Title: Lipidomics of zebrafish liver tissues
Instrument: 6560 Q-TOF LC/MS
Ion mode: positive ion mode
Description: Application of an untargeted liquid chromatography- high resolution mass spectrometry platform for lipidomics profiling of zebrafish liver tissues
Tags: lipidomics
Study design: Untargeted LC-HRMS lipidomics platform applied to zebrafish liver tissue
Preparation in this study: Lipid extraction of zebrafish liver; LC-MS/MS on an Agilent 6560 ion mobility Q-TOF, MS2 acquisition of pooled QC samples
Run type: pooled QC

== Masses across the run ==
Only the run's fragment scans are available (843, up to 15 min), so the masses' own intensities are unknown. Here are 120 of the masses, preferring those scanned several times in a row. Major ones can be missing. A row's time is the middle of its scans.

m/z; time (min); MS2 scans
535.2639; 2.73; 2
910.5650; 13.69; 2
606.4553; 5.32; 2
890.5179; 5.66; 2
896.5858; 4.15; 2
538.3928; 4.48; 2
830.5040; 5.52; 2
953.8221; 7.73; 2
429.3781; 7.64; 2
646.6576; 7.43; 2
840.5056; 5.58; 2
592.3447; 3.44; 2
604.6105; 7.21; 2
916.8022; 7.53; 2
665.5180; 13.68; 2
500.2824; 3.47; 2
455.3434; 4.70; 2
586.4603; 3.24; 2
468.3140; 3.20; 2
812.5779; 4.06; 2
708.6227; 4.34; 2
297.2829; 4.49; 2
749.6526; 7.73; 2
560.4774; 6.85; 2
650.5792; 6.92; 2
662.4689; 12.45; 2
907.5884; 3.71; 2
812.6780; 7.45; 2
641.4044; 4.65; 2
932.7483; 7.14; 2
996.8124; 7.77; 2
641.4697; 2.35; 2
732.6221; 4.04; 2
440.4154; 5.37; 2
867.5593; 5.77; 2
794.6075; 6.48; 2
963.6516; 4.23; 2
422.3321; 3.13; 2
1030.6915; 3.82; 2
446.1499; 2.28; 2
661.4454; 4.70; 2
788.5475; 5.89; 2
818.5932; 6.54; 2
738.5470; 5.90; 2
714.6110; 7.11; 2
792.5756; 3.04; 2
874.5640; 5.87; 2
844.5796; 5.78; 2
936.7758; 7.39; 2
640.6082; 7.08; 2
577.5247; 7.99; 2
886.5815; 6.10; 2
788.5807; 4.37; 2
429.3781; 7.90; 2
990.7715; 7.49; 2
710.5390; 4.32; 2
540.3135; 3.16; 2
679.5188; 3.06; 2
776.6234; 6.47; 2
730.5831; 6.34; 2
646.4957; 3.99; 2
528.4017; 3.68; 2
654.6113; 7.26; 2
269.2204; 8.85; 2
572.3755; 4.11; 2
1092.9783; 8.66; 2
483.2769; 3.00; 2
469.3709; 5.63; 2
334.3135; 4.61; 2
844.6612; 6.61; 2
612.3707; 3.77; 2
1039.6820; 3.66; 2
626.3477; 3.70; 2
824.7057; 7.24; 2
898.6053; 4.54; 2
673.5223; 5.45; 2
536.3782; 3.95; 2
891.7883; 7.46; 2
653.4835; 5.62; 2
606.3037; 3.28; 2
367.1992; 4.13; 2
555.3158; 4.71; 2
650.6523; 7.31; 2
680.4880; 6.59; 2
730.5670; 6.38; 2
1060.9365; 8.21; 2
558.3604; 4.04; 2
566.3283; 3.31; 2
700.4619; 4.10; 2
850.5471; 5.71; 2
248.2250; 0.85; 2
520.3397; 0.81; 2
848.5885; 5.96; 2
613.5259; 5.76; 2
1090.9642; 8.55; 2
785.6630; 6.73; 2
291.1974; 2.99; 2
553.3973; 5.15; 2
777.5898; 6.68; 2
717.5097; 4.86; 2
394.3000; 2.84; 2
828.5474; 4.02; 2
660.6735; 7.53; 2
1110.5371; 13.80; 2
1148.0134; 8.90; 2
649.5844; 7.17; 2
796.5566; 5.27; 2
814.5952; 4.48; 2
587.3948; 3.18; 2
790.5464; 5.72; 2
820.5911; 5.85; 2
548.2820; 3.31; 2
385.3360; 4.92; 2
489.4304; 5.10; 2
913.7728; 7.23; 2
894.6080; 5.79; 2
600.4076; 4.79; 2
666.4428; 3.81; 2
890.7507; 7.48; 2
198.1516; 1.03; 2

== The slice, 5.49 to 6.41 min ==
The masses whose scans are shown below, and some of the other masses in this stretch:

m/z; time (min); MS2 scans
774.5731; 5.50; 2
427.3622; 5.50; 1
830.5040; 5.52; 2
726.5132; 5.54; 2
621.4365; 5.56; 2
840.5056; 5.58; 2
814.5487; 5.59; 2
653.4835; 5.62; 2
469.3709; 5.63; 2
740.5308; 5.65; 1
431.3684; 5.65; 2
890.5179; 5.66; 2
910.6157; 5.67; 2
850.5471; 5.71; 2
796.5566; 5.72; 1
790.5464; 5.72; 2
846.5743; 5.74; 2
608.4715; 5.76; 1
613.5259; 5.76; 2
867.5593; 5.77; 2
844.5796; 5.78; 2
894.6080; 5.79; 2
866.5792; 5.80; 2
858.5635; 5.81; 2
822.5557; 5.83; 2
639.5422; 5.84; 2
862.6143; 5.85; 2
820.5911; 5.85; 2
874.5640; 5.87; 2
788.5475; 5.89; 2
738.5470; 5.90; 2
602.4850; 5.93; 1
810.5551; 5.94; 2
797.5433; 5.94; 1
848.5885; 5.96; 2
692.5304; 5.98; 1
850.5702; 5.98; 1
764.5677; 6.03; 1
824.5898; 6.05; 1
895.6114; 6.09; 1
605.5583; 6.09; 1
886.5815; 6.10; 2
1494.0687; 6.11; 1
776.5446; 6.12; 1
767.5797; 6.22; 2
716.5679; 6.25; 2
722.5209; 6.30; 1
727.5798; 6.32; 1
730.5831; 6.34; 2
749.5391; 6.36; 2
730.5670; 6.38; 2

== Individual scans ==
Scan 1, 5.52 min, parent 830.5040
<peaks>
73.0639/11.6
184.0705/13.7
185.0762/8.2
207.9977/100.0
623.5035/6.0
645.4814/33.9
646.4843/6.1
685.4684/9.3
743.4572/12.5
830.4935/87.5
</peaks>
Likely formula C44H74NO10P ([M+Na]+, ion C44H74NNaO10P+). Class: Glycerophospholipids.
Peak assignments: 73.0639 = C4H9O+ | 207.9977 = C3H8NNaO6P+ | 830.4935 = C44H74NNaO10P+ (precursor)

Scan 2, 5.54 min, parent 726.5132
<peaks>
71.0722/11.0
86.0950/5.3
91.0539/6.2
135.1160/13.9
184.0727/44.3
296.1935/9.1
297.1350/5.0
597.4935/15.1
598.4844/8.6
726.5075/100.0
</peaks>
Level 3: PC 32:4 | C40H72NO8P | [M+H]+.
Peak assignments: 91.0539 = C7H7+ | 135.1160 = C10H15+ | 184.0727 = C5H15NO4P+ | 598.4844 = C38H64NO4+ | 726.5075 = C40H73NO8P+ (precursor)

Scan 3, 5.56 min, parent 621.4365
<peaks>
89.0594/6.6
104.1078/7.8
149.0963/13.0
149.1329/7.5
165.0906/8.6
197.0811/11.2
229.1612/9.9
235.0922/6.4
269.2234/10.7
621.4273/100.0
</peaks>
By mass alone: 149.1329 C11H17+, 149.0963 C10H13O+, 104.1078 C5H14NO+, 89.0594 C4H9O2+. Commonly read as 104.1078 (choline), 89.0594 (polyethylene glycol unit), though other structures fit.

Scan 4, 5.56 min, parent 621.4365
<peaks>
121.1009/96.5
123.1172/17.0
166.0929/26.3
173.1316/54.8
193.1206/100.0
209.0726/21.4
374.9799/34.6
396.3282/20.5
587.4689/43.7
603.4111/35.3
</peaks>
By mass alone: 123.1172 C9H15+, 121.1009 C9H13+.

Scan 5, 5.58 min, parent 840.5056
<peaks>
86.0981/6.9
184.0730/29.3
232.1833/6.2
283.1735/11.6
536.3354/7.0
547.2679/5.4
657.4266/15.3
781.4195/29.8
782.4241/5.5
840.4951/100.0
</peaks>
Ion formula probably C42H76NNaO12P+.
Peak assignments: 283.1735 = C12H27O7+ | 536.3354 = C26H51NO8P+ | 547.2679 = C26H44O10P+ | 840.4951 = C42H76NNaO12P+ (precursor)

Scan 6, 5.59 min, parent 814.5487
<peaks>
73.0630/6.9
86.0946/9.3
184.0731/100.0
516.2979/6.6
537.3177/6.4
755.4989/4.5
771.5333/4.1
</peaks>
Level 4: C47H77NO8P+.
Peak assignments: 184.0731 = C5H15NO4P+ | 755.4989 = C45H72O7P+ (C2H5NO lost) | 771.5333 = C46H76O7P+ (HNCO lost)

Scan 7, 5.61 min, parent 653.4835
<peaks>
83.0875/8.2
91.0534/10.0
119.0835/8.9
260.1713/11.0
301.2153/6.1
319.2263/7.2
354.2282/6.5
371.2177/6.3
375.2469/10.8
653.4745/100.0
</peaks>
By mass alone: 91.0534 C7H7+. Commonly read as 91.0534 (benzyl or tropylium), though other structures fit.

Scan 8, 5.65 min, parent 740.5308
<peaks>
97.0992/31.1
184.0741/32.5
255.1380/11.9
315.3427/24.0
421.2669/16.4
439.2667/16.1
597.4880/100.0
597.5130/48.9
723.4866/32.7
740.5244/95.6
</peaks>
Likely formula C41H75NO8P ([M]+, ion C41H75NO8P+).
Peak assignments: 184.0741 = C5H15NO4P+ | 255.1380 = C17H19O2+ | 740.5244 = C41H75NO8P+ (precursor)

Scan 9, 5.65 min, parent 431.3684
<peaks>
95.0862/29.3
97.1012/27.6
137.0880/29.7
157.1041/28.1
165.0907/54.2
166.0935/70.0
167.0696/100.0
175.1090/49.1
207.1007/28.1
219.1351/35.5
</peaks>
By mass alone: 97.1012 C7H13+, 95.0862 C7H11+.

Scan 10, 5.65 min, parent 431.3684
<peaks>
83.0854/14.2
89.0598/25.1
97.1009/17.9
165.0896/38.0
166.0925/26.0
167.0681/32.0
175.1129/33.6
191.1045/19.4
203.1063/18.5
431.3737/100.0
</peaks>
By mass alone: 97.1009 C7H13+, 89.0598 C4H9O2+, 83.0854 C6H11+. Commonly read as 89.0598 (polyethylene glycol unit), though other structures fit.

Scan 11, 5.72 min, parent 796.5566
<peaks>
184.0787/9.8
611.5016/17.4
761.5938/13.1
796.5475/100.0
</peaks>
Ion formula probably C44H79NO9P+.

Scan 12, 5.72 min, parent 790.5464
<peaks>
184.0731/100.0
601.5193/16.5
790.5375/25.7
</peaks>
Ion formula C45H77NO8P+; adduct and structure open.
Peak assignments: 184.0731 = C5H15NO4P+ | 601.5193 = C39H69O4+ | 790.5375 = C45H77NO8P+ (precursor)

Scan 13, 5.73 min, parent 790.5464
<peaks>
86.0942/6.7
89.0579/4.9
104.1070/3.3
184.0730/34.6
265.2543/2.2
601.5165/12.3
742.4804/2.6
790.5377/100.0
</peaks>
Ion formula probably C45H77NO8P+.
Peak assignments: 104.1070 = C5H14NO+ | 184.0730 = C5H15NO4P+ | 601.5165 = C39H69O4+ | 742.4804 = C43H69NO7P+ | 790.5377 = C45H77NO8P+ (precursor)

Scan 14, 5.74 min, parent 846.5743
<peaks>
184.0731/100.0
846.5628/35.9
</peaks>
Likely the lipid PC 40:8;O (C48H80NO9P, [M+H]+).
Peak assignments: 184.0731 = C5H15NO4P+ | 846.5628 = C48H81NO9P+ (precursor)

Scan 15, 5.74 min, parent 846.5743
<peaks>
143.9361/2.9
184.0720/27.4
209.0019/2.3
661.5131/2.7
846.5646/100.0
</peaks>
A weak lead: PC 40:8;O, C48H80NO9P, [M+H]+.
Peak assignments: 184.0720 = C5H15NO4P+ | 846.5646 = C48H81NO9P+ (precursor)

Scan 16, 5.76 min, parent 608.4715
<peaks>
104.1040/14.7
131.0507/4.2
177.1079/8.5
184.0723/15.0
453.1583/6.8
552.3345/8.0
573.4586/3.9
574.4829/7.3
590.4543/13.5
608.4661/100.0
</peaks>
Likely the lipid LPC 24:0 (C32H66NO7P, [M+H]+).

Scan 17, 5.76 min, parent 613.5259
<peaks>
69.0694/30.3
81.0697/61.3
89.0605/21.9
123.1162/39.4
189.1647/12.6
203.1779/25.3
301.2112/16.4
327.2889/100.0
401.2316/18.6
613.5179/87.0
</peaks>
Ion formula probably C40H69O4+. A better scan would help confirm this.
Peak assignments: 69.0694 = C5H9+ | 81.0697 = C6H9+ | 123.1162 = C9H15+ | 189.1647 = C14H21+ | 203.1779 = C15H23+ | 327.2889 = C20H39O3+ | 613.5179 = C40H69O4+ (precursor)

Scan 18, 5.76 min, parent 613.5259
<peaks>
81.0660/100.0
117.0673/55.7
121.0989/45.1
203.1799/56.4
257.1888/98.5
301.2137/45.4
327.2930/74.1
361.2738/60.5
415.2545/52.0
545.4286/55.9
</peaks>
Ion formula probably C40H69O4+. A better scan would help confirm this.

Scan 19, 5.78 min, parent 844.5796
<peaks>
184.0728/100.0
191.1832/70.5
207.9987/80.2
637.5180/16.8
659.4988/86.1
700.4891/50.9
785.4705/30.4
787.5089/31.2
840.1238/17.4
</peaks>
Ion formula probably C45H83NO11P+. A better scan would help confirm this.
Peak assignments: 184.0728 = C5H15NO4P+ | 700.4891 = C38H71NO8P+ | 787.5089 = C42H76O11P+ (C3H7N lost)

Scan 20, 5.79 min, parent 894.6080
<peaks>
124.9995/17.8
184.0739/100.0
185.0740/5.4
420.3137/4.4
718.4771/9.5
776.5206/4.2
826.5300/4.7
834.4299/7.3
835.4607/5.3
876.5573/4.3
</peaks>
Precursor ion composition C53H85NO8P+; no structure assigned.
Peak assignments: 124.9995 = C2H6O4P+ | 184.0739 = C5H15NO4P+ | 718.4771 = C41H69NO7P+

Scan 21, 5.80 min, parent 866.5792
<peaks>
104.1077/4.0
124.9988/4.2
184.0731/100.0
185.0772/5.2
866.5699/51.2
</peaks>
Level 4: C51H81NO8P+.
Peak assignments: 104.1077 = C5H14NO+ | 124.9988 = C2H6O4P+ | 184.0731 = C5H15NO4P+ | 866.5699 = C51H81NO8P+ (precursor)

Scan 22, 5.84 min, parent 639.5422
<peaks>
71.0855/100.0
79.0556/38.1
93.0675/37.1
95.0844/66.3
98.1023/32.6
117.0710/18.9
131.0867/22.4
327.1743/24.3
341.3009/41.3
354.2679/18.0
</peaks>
Ion formula probably C42H71O4+.

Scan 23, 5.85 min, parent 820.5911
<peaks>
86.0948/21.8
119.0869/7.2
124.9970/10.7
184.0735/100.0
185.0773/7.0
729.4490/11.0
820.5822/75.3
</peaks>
Ion formula probably C47H83NO8P+. Class: Glycerophospholipids. A better scan would help confirm this.
Peak assignments: 184.0735 = C5H15NO4P+ | 820.5822 = C47H83NO8P+ (precursor)

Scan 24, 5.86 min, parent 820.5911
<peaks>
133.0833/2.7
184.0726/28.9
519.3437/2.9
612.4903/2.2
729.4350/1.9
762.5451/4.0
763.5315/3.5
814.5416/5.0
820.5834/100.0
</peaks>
Ion formula probably C47H83NO8P+.
Peak assignments: 184.0726 = C5H15NO4P+ | 519.3437 = C27H52O7P+ | 762.5451 = C44H77NO7P+ (C3H6O lost) | 820.5834 = C47H83NO8P+ (precursor)

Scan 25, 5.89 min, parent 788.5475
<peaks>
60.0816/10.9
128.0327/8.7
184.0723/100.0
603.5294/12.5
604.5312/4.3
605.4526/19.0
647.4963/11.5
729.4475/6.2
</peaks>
Likely formula C42H78NO10P ([M+H]+, ion C42H79NO10P+).
Peak assignments: 60.0816 = C3H10N+ | 184.0723 = C5H15NO4P+

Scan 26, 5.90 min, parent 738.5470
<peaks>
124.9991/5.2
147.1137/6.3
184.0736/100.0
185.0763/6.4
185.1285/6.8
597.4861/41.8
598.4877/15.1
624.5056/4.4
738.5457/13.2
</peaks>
ether phosphatidylcholine; PC O-34:5; C42H76NO7P; [M+H]+.
Peak assignments: 124.9991 = C2H6O4P+ | 184.0736 = C5H15NO4P+ | 738.5457 = C42H77NO7P+ (precursor)

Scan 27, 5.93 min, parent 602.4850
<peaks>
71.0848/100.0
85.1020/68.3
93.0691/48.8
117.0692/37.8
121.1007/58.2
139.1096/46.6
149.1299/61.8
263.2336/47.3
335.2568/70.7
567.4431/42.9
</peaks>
Ion formula probably C37H64NO5+.
Peak assignments: 71.0848 = C5H11+ | 85.1020 = C6H13+ | 93.0691 = C7H9+ | 117.0692 = C9H9+ | 121.1007 = C9H13+ | 335.2568 = C21H35O3+ | 567.4431 = C37H59O4+ (H2O + NH3 lost)

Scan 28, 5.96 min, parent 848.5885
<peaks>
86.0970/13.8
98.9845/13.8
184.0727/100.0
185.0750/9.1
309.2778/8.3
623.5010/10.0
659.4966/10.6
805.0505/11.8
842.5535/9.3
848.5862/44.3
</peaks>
Likely formula C48H82NO9P ([M+H]+, ion C48H83NO9P+). Class: Glycerophospholipids.
Peak assignments: 86.0970 = C5H12N+ | 98.9845 = H4O4P+ | 184.0727 = C5H15NO4P+ | 309.2778 = C20H37O2+ | 848.5862 = C48H83NO9P+ (precursor)

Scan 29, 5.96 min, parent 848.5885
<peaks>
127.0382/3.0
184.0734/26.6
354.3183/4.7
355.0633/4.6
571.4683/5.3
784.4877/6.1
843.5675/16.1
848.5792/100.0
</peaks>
Likely formula C48H82NO9P ([M+H]+, ion C48H83NO9P+).
Peak assignments: 127.0382 = C6H7O3+ | 184.0734 = C5H15NO4P+ | 571.4683 = C37H63O4+ | 848.5792 = C48H83NO9P+ (precursor)

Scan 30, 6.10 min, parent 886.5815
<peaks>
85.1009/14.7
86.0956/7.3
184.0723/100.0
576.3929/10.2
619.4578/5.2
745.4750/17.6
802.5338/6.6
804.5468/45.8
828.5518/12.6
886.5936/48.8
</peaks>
By mass alone: 86.0956 C5H12N+, 85.1009 C6H13+.

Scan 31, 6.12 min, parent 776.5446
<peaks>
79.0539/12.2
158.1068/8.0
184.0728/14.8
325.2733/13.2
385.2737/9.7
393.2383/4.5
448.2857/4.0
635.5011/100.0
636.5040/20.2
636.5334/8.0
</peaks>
Ion formula probably C41H79NO10P+. A better scan would help confirm this.
Peak assignments: 79.0539 = C6H7+ | 184.0728 = C5H15NO4P+ | 325.2733 = C20H37O3+ | 385.2737 = C25H37O3+ | 393.2383 = C19H38O6P+ | 635.5011 = C35H72O7P+ | 636.5334 = C35H75NO6P+

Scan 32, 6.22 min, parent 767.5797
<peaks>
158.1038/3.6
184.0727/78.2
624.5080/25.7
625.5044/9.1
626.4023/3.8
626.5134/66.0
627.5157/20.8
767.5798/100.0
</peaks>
Ion formula probably C44H81NO7P+. The selected precursor is its M+1 isotope peak.

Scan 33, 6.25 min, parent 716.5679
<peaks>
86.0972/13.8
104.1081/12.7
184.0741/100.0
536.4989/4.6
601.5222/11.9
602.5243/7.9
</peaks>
Lipid: PC O-32:2 (C40H78NO7P, [M+H]+).
Peak assignments: 86.0972 = C5H12N+ | 184.0741 = C5H15NO4P+ | 601.5222 = C39H69O4+ | 602.5243 = C35H73NO4P+

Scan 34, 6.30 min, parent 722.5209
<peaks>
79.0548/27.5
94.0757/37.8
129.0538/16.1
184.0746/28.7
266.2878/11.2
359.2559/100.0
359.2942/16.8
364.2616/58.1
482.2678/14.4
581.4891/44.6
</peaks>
Ion formula C41H73NO7P+; adduct and structure open.
Peak assignments: 79.0548 = C6H7+ | 129.0538 = C6H9O3+ | 359.2559 = C23H35O3+ | 359.2942 = C24H39O2+ | 482.2678 = C25H41NO6P+

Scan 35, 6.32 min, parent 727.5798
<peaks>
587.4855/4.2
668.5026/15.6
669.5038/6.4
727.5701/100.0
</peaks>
Ion formula probably C39H81N2NaO6P+.
Peak assignments: 587.4855 = C31H69N2NaO4P+ | 668.5026 = C36H72NNaO6P+ (C3H9N lost) | 727.5701 = C39H81N2NaO6P+ (precursor)

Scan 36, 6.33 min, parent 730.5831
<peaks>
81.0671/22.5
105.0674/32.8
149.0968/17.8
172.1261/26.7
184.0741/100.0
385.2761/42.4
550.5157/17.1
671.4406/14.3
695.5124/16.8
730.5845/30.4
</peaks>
Ion formula probably C41H81NO7P+.

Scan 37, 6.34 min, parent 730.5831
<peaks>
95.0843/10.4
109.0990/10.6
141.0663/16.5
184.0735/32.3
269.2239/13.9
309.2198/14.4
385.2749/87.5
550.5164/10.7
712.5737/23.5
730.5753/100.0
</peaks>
Losses from the precursor: C6H12O6 to 550.5164. Tentative formulas, best first: C39H81NNaO9+, score 0.10.

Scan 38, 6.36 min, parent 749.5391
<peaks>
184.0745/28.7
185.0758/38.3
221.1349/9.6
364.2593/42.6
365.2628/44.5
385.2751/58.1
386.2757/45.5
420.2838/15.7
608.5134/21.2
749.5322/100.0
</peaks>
Losses from the precursor: C2H8NO4P to 608.5134.

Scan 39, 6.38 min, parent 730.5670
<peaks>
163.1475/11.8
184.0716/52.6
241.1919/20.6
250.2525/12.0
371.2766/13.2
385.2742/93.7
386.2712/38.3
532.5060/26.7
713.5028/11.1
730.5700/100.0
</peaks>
By mass alone: 163.1475 C12H19+.

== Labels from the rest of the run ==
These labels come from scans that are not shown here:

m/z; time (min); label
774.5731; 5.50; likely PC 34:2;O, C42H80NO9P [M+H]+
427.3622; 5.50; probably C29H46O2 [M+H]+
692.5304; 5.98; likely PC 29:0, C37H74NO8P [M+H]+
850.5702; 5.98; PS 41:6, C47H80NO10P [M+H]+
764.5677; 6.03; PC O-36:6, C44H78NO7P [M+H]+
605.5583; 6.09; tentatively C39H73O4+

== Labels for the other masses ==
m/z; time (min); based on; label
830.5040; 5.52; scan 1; probably C44H74NO10P [M+Na]+
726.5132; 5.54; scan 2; PC 32:4, C40H72NO8P [M+H]+
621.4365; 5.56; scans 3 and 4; unassigned
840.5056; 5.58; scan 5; tentatively C42H76NNaO12P+
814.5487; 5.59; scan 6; C47H77NO8P+
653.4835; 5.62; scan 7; unassigned
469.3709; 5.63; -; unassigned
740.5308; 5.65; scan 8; probably C41H75NO8P [M]+
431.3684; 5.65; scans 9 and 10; unassigned
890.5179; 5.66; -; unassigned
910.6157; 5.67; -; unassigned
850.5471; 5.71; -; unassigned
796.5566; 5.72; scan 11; tentatively C44H79NO9P+
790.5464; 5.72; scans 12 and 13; C45H77NO8P+
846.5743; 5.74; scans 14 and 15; likely PC 40:8;O, C48H80NO9P [M+H]+
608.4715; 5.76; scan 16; likely LPC 24:0, C32H66NO7P [M+H]+
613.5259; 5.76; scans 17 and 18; tentatively C40H69O4+
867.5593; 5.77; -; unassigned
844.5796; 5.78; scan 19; tentatively C45H83NO11P+
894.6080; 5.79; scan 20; C53H85NO8P+
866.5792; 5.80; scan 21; C51H81NO8P+
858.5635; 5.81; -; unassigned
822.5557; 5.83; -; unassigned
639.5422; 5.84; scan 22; tentatively C42H71O4+
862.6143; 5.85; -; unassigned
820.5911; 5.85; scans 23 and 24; tentatively C47H83NO8P+
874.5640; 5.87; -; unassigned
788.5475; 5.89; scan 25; probably C42H78NO10P [M+H]+
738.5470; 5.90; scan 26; PC O-34:5, C42H76NO7P [M+H]+
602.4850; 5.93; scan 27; tentatively C37H64NO5+
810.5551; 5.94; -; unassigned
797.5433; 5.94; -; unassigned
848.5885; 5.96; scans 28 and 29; probably C48H82NO9P [M+H]+
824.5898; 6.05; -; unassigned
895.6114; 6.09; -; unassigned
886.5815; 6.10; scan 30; unassigned
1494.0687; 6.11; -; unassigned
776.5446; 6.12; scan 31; tentatively C41H79NO10P+
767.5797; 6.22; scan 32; perhaps an isotope peak of C44H81NO7P+
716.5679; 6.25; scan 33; PC O-32:2, C40H78NO7P [M+H]+
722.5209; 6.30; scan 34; C41H73NO7P+
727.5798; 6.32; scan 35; tentatively C39H81N2NaO6P+
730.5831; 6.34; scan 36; tentatively C41H81NO7P+
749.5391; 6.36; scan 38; unassigned
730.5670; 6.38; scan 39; unassigned